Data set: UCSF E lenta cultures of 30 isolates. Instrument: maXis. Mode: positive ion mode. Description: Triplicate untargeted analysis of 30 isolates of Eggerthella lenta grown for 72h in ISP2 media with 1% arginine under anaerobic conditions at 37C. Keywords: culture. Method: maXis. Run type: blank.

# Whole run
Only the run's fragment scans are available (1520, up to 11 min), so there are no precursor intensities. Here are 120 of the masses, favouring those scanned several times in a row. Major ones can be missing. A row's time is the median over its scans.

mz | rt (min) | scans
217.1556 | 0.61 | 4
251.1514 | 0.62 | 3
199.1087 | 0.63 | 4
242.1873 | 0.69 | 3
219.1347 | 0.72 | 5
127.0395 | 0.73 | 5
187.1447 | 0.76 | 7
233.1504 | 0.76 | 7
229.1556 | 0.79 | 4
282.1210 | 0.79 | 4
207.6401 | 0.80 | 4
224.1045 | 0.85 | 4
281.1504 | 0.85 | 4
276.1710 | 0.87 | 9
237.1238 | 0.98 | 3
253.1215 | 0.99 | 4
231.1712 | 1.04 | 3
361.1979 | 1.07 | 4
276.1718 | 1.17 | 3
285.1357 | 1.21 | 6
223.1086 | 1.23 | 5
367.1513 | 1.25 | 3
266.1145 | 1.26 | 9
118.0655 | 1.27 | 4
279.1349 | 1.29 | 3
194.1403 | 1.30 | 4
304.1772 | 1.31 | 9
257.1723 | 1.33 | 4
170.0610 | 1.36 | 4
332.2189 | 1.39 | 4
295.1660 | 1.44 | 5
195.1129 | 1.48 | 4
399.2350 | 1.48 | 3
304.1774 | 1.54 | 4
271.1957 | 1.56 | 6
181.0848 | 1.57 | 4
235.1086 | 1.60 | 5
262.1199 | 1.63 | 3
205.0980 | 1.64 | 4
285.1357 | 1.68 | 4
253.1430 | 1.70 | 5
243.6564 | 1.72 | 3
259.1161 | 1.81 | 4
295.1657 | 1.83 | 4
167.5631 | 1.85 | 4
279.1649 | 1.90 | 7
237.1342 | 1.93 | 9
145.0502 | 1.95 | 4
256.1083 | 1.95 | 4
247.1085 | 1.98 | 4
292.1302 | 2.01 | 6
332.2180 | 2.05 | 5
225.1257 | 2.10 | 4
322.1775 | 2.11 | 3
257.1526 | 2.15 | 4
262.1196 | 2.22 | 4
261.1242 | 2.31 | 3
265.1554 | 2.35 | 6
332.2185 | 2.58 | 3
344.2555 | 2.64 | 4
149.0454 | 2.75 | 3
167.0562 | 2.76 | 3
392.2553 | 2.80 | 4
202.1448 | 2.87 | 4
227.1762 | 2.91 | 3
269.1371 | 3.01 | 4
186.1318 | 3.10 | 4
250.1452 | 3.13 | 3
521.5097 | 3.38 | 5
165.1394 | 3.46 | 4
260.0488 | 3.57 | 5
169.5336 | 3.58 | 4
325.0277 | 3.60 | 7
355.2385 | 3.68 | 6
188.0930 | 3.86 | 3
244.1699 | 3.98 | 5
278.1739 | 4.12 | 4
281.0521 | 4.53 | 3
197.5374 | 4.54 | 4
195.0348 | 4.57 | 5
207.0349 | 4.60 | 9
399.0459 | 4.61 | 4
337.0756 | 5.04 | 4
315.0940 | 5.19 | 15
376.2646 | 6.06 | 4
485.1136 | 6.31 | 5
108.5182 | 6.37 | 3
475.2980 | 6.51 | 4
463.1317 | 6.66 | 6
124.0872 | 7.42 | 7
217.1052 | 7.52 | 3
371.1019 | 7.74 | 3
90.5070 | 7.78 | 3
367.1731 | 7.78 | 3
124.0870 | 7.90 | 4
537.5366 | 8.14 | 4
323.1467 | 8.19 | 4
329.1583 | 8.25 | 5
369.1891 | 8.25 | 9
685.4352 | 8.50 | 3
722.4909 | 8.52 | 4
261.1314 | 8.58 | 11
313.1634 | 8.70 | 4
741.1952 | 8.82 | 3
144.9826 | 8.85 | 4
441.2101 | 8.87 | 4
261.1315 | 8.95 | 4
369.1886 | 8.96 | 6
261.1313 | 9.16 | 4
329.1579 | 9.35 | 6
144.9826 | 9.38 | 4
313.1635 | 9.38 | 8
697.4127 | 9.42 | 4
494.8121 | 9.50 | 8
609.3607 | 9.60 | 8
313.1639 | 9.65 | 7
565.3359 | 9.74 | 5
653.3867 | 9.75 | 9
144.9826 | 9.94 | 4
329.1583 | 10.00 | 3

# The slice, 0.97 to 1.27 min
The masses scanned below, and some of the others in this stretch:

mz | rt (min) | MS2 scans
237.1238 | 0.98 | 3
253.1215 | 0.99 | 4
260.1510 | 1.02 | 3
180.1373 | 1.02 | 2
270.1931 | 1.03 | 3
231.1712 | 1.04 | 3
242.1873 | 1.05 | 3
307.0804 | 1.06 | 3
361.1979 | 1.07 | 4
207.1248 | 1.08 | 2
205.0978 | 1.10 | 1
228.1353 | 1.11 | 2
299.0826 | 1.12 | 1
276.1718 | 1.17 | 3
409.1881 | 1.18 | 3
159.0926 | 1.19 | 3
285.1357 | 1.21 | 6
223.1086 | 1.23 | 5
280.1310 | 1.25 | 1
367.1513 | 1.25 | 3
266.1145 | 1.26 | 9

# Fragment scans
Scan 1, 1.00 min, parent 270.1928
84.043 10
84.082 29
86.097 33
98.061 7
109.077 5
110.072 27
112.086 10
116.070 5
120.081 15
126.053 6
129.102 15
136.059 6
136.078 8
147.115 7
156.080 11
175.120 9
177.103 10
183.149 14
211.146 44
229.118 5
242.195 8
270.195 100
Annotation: Small ions: 120.081 C8H10N+, 109.077 C6H9N2+, 86.097 C5H12N+. Candidate ion formulas, none certain: C12H24N5O2+, score 0.27.

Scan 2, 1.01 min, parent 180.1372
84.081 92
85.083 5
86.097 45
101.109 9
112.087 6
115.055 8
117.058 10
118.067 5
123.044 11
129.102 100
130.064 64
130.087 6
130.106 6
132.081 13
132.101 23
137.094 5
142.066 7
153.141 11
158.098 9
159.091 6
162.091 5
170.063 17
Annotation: Small ions: 112.087 C5H10N3+, 86.097 C5H12N+, 84.081 C5H10N+.

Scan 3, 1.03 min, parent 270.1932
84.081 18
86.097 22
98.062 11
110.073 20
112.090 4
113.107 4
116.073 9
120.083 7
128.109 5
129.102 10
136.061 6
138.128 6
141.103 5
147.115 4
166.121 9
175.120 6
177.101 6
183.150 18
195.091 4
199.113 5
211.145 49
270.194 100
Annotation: Likely formula C12H23N5O2 ([M+H]+, ion C12H24N5O2+). Class: Carboxylic acids and derivatives.
Assigned peaks:
84.081: C5H10N+
86.097: C5H12N+
129.102: C6H13N2O+
138.128: C9H16N+
141.103: C7H13N2O+
166.121: C8H14N4+•
175.120: C6H15N4O2+
183.150: C10H19N2O+
211.145: C11H19N2O2+
270.194: precursor
Possible structures for C12H23N5O2 [M+H]+ (probability):
cyclo(L-Leu-Arg), CC(C)CC1NC(=O)C(CCCNC(=N)N)NC1=O, p=0.49
CCC(C)C1NC(=O)C(CCCNC(=N)N)NC1=O (in silico), p=0.08
something else, p=0.43

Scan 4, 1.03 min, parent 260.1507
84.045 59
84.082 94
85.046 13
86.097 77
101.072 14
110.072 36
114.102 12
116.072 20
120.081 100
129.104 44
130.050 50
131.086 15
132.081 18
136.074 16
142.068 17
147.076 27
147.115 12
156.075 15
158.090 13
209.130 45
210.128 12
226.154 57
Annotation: Tentative composition C12H22NO5+. The call may need more than this one scan.
Assigned peaks:
84.045: C4H6NO+
84.082: C5H10N+
86.097: C5H12N+
120.081: C8H10N+
130.050: C5H8NO3+
131.086: C10H11+
132.081: C9H10N+

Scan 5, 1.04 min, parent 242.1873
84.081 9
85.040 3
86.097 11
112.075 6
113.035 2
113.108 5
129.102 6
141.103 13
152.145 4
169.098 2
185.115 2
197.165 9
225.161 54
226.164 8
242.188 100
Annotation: Likely formula C12H23N3O2 ([M+H]+, ion C12H24N3O2+).
Assigned peaks:
84.081: C5H10N+
85.040: C3H5N2O+
86.097: C5H12N+
112.075: C6H10NO+
113.035: C4H5N2O2+
113.108: C6H13N2+
129.102: C6H13N2O+
141.103: C7H13N2O+
152.145: C10H18N+
169.098: C8H13N2O2+
197.165: C11H21N2O+
225.161: C12H21N2O2+
242.188: precursor
Possible structures for C12H23N3O2 [M+H]+ (probability):
3-(4-aminobutyl)-6-(2-methylpropyl)piperazine-2,5-dione, CC(C)CC1NC(=O)C(CCCCN)NC1=O, p=0.40
3-(4-aminobutyl)-6-[(2S)-butan-2-yl]piperazine-2,5-dione, CCC(C)C1NC(=O)C(CCCCN)NC1=O (in silico), p=0.10
something else, p=0.50

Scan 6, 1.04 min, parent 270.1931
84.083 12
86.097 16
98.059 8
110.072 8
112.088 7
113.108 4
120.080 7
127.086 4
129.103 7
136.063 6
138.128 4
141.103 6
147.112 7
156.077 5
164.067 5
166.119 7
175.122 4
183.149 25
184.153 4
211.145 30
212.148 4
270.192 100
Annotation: Likely formula C12H23N5O2 ([M+H]+, ion C12H24N5O2+).
Assigned peaks:
86.097: C5H12N+
110.072: C5H8N3+
112.088: C5H10N3+
113.108: C6H13N2+
129.103: C6H13N2O+
136.063: C5H6N5+
138.128: C9H16N+
141.103: C7H13N2O+
156.077: C6H10N3O2+
183.149: C10H19N2O+
211.145: C11H19N2O2+
270.192: precursor
Possible structures for C12H23N5O2 [M+H]+ (probability):
cyclo(L-Leu-Arg), CC(C)CC1NC(=O)C(CCCNC(=N)N)NC1=O, p=0.49
CCC(C)C1NC(=O)C(CCCNC(=N)N)NC1=O (in silico), p=0.08
something else, p=0.43

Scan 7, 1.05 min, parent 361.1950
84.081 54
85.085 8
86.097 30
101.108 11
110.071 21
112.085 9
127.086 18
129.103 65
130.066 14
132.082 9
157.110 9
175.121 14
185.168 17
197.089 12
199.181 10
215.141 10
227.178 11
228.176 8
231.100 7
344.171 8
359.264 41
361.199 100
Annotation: Small ions: 132.082 C9H10N+, 130.066 C9H8N+, 101.108 C5H13N2+, 86.097 C5H12N+, 84.081 C5H10N+.

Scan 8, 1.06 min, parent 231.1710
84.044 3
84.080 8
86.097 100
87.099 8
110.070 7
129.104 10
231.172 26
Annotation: Likely formula C11H22N2O3 ([M+H]+, ion C11H23N2O3+). Class: Carboxylic acids and derivatives. A better scan would help confirm this.
Assigned peaks:
84.080: C5H10N+
86.097: C5H12N+
231.172: precursor

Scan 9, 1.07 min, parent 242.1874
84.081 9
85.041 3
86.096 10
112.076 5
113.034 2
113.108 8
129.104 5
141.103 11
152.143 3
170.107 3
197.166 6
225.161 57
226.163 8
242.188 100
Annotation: Likely formula C12H23N3O2 ([M+H]+, ion C12H24N3O2+).
Assigned peaks:
84.081: C5H10N+
85.041: C3H5N2O+
86.096: C5H12N+
112.076: C6H10NO+
113.034: C4H5N2O2+
113.108: C6H13N2+
129.104: C6H13N2O+
141.103: C7H13N2O+
152.143: C10H18N+
197.166: C11H21N2O+
225.161: C12H21N2O2+
242.188: precursor
Possible structures for C12H23N3O2 [M+H]+ (probability):
3-(4-aminobutyl)-6-(2-methylpropyl)piperazine-2,5-dione, CC(C)CC1NC(=O)C(CCCCN)NC1=O, p=0.40
3-(4-aminobutyl)-6-[(2S)-butan-2-yl]piperazine-2,5-dione, CCC(C)C1NC(=O)C(CCCCN)NC1=O (in silico), p=0.10
something else, p=0.50

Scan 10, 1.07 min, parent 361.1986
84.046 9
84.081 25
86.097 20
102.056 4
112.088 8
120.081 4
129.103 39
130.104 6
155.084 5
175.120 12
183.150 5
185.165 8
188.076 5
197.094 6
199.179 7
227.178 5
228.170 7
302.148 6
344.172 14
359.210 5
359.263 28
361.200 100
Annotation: Tentative composition C17H25N6O3+.
Assigned peaks:
84.046: C4H6NO+
84.081: C5H10N+
86.097: C5H12N+
102.056: C4H8NO2+
112.088: C5H10N3+
120.081: C8H10N+
129.103: C6H13N2O+
175.120: C6H15N4O2+
183.150: C10H19N2O+
185.165: C10H21N2O+
197.094: C9H13N2O3+
302.148: C14H18N6O2+•
344.172: C17H22N5O3+
361.200: precursor
Possible structures for C17H24N6O3 [M+H]+ (probability):
N=C(N)NCCCC(N)C(=O)NC(Cc1c[nH]c2ccccc12)C(=O)O, p=0.43
something else, p=0.57

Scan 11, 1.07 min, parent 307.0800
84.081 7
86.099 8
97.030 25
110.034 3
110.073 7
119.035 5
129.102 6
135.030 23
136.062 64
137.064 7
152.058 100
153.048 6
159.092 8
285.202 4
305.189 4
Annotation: Small ions: 159.092 C10H11N2+, 84.081 C5H10N+.

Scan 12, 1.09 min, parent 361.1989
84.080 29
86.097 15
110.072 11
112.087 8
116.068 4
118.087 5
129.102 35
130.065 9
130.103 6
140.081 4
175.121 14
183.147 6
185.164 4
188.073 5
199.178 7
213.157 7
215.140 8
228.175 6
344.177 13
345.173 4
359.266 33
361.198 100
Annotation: Tentative composition C17H25N6O3+.
Assigned peaks:
84.080: C5H10N+
86.097: C5H12N+
110.072: C5H8N3+
112.087: C5H10N3+
118.087: C5H12NO2+
129.102: C6H13N2O+
130.065: C9H8N+
215.140: C10H19N2O3+
361.198: precursor
Possible structures for C17H24N6O3 [M+H]+ (probability):
N=C(N)NCCCC(N)C(=O)NC(Cc1c[nH]c2ccccc12)C(=O)O, p=0.43
something else, p=0.57

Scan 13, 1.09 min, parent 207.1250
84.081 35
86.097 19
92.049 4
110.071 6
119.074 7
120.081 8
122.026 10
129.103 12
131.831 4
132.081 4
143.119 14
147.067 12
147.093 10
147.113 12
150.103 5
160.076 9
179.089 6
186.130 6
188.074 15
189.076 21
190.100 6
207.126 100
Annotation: Small ions: 143.119 C7H15N2O+, 132.081 C9H10N+, 129.103 C6H13N2O+, 120.081 C8H10N+, 110.071 C5H8N3+, 86.097 C5H12N+, 84.081 C5H10N+.

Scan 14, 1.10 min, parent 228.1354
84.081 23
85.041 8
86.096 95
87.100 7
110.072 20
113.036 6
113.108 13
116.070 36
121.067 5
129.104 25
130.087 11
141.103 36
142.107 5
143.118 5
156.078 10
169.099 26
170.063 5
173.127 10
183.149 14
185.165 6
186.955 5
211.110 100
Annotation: Likely formula C10H17N3O3 ([M+H]+, ion C10H18N3O3+). Class: Carboxylic acids and derivatives.
Assigned peaks:
84.081: C5H10N+
86.096: C5H12N+
110.072: C5H8N3+
113.036: C4H5N2O2+
113.108: C6H13N2+
116.070: C5H10NO2+
130.087: C6H12NO2+
141.103: C7H13N2O+
143.118: C7H15N2O+
156.078: C6H10N3O2+
211.110: C10H15N2O3+
Possible structures for C10H17N3O3 [M+H]+ (probability):
CC(C)CC1NC(=O)C(CC(N)=O)NC1=O, p=0.30
Cordycedipeptide A, CCC(C)C1NC(=O)C(CC(N)=O)NC1=O, p=0.12
something else, p=0.58

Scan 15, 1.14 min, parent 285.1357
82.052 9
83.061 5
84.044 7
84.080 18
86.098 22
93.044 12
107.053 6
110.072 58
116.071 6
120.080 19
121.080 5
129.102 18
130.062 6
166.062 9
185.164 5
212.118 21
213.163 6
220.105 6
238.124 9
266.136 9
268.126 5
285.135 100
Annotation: Tentative composition C15H17N4O2+.
Assigned peaks:
83.061: C4H7N2+
84.080: C5H10N+
86.098: C5H12N+
110.072: C5H8N3+
116.071: C5H10NO2+
120.080: C8H10N+
130.062: C4H8N3O2+
166.062: C7H8N3O2+
212.118: C13H14N3+
238.124: C14H14N4+•
285.135: precursor
Possible structures for C15H16N4O2 [M+H]+ (probability):
CYCLO(-HIS-PHE), O=C1NC(Cc2cnc[nH]2)C(=O)NC1Cc1ccccc1, p=0.38
something else, p=0.62

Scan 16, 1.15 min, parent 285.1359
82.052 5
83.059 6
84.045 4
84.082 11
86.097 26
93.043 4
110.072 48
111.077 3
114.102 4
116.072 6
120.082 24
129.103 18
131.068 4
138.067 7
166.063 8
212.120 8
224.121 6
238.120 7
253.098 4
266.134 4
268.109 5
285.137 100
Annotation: [M+H]+ of C15H16N4O2; a weak lead is CYCLO(-HIS-PHE), O=C1NC(Cc2cnc[nH]2)C(=O)NC1Cc1ccccc1 or something close to it. Class: Carboxylic acids and derivatives. A better scan would help confirm this.
Assigned peaks:
84.045: C4H6NO+
84.082: C5H10N+
86.097: C5H12N+
110.072: C5H8N3+
116.072: C5H10NO2+
120.082: C8H10N+
138.067: C6H8N3O+
212.120: C13H14N3+
268.109: C15H14N3O2+
285.137: precursor

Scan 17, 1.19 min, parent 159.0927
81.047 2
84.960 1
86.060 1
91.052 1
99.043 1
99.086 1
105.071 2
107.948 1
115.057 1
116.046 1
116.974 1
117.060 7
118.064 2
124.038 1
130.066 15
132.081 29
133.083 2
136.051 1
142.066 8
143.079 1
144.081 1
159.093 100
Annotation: Composition C10H11N2+; not identified further. A better scan would help confirm this.
Assigned peaks:
130.066: C9H8N+
132.081: C9H10N+
142.066: C10H8N+
159.093: precursor
Possible structures (probability):
1,2,3,4-tetrahydropyrrolo[2,3-b]indole, c1ccc2c3c([nH]c2c1)NCC3 as [M+H]+, p=0.17
2-amino-1-(1H-indol-3-yl)ethanol, NCC(O)c1c[nH]c2ccccc12 as [M+H-H2O]+, p=0.03
something else, p=0.80

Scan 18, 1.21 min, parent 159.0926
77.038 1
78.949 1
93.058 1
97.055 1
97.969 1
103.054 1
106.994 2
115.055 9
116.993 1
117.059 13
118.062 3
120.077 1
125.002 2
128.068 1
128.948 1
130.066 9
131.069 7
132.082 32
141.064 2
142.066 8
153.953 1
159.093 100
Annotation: Composition C10H11N2+; not identified further. A better scan would help confirm this.
Assigned peaks:
103.054: C8H7+
115.055: C9H7+
130.066: C9H8N+
132.082: C9H10N+
142.066: C10H8N+
159.093: precursor
Possible structures (probability):
1,2,3,4-tetrahydropyrrolo[2,3-b]indole, c1ccc2c3c([nH]c2c1)NCC3 as [M+H]+, p=0.17
2-amino-1-(1H-indol-3-yl)ethanol, NCC(O)c1c[nH]c2ccccc12 as [M+H-H2O]+, p=0.03
something else, p=0.80

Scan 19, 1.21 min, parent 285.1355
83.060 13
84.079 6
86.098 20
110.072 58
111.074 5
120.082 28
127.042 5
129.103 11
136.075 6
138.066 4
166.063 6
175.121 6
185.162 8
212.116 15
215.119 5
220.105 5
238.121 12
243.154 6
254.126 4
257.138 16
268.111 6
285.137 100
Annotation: Likely formula C15H16N4O2 ([M+H]+, ion C15H17N4O2+).
Assigned peaks:
83.060: C4H7N2+
110.072: C5H8N3+
120.082: C8H10N+
136.075: C8H10NO+
138.066: C6H8N3O+
215.119: C13H15N2O+
238.121: C14H14N4+•
285.137: precursor
Possible structures for C15H16N4O2 [M+H]+ (probability):
CYCLO(-HIS-PHE), O=C1NC(Cc2cnc[nH]2)C(=O)NC1Cc1ccccc1, p=0.38
something else, p=0.62

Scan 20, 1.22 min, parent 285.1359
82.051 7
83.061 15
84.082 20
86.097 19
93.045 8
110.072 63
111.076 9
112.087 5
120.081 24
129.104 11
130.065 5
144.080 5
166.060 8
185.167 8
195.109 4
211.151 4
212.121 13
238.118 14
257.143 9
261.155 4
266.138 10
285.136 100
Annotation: Tentative composition C15H17N4O2+. Class: Carboxylic acids and derivatives.
Assigned peaks:
83.061: C4H7N2+
84.082: C5H10N+
86.097: C5H12N+
93.045: C5H5N2+
110.072: C5H8N3+
112.087: C5H10N3+
120.081: C8H10N+
285.136: precursor
Possible structures for C15H16N4O2 [M+H]+ (probability):
CYCLO(-HIS-PHE), O=C1NC(Cc2cnc[nH]2)C(=O)NC1Cc1ccccc1, p=0.38
something else, p=0.62

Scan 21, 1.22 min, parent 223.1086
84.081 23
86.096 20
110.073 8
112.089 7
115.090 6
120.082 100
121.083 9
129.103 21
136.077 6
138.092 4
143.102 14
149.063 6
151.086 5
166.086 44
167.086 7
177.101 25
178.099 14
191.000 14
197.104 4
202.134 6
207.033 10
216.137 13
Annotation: [M+H]+ of C11H14N2O3; a weak lead is Glycyl-phenylalanine, NCC(=O)NC(Cc1ccccc1)C(=O)O or something close to it. Class: Carboxylic acids and derivatives.
Assigned peaks:
84.081: C5H10N+
120.082: C8H10N+
136.077: C8H10NO+
138.092: C8H12NO+
166.086: C9H12NO2+

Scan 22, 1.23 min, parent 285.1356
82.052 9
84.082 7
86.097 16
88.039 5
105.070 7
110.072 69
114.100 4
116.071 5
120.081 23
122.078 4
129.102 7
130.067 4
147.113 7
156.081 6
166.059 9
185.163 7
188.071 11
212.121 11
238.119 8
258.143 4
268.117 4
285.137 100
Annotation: [M+H]+ of C15H16N4O2; a weak lead is CYCLO(-HIS-PHE), O=C1NC(Cc2cnc[nH]2)C(=O)NC1Cc1ccccc1 or something close to it. Class: Carboxylic acids and derivatives. A better scan would help confirm this.
Assigned peaks:
84.082: C5H10N+
86.097: C5H12N+
88.039: C3H6NO2+
105.070: C8H9+
110.072: C5H8N3+
116.071: C5H10NO2+
120.081: C8H10N+
130.067: C9H8N+
156.081: C11H10N+
188.071: C11H10NO2+
285.137: precursor

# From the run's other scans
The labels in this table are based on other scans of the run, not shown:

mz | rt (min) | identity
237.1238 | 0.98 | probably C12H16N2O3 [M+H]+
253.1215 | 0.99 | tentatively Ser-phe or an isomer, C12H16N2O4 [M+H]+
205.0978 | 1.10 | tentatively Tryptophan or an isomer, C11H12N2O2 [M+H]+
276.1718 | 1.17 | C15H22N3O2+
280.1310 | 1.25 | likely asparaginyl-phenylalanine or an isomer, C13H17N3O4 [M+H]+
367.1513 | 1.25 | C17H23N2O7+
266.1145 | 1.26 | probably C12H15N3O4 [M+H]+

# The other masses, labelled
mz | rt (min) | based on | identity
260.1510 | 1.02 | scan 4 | tentatively C12H22NO5+
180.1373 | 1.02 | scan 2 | unknown
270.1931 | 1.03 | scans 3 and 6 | probably C12H23N5O2 [M+H]+
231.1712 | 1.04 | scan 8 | probably C11H22N2O3 [M+H]+
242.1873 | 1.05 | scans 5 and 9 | probably C12H23N3O2 [M+H]+
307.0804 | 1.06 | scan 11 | unknown
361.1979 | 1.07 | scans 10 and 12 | tentatively C17H25N6O3+
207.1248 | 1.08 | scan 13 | unknown
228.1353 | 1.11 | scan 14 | probably C10H17N3O3 [M+H]+
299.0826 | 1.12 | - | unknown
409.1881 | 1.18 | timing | probably [2M+H]+ of the molecule that gives 205.0978 (tentatively Tryptophan or an isomer)
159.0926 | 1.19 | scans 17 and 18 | probably C10H11N2+
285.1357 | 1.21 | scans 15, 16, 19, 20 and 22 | tentatively CYCLO(-HIS-PHE) or an isomer, C15H16N4O2 [M+H]+
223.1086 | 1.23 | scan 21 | tentatively Glycyl-phenylalanine or an isomer, C11H14N2O3 [M+H]+

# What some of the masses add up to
- At 1.10 min, 2 masses probably come from one molecule, tentatively Tryptophan or an isomer (C11H12N2O2): 205.0978 [M+H]+ and 409.1881 [2M+H]+.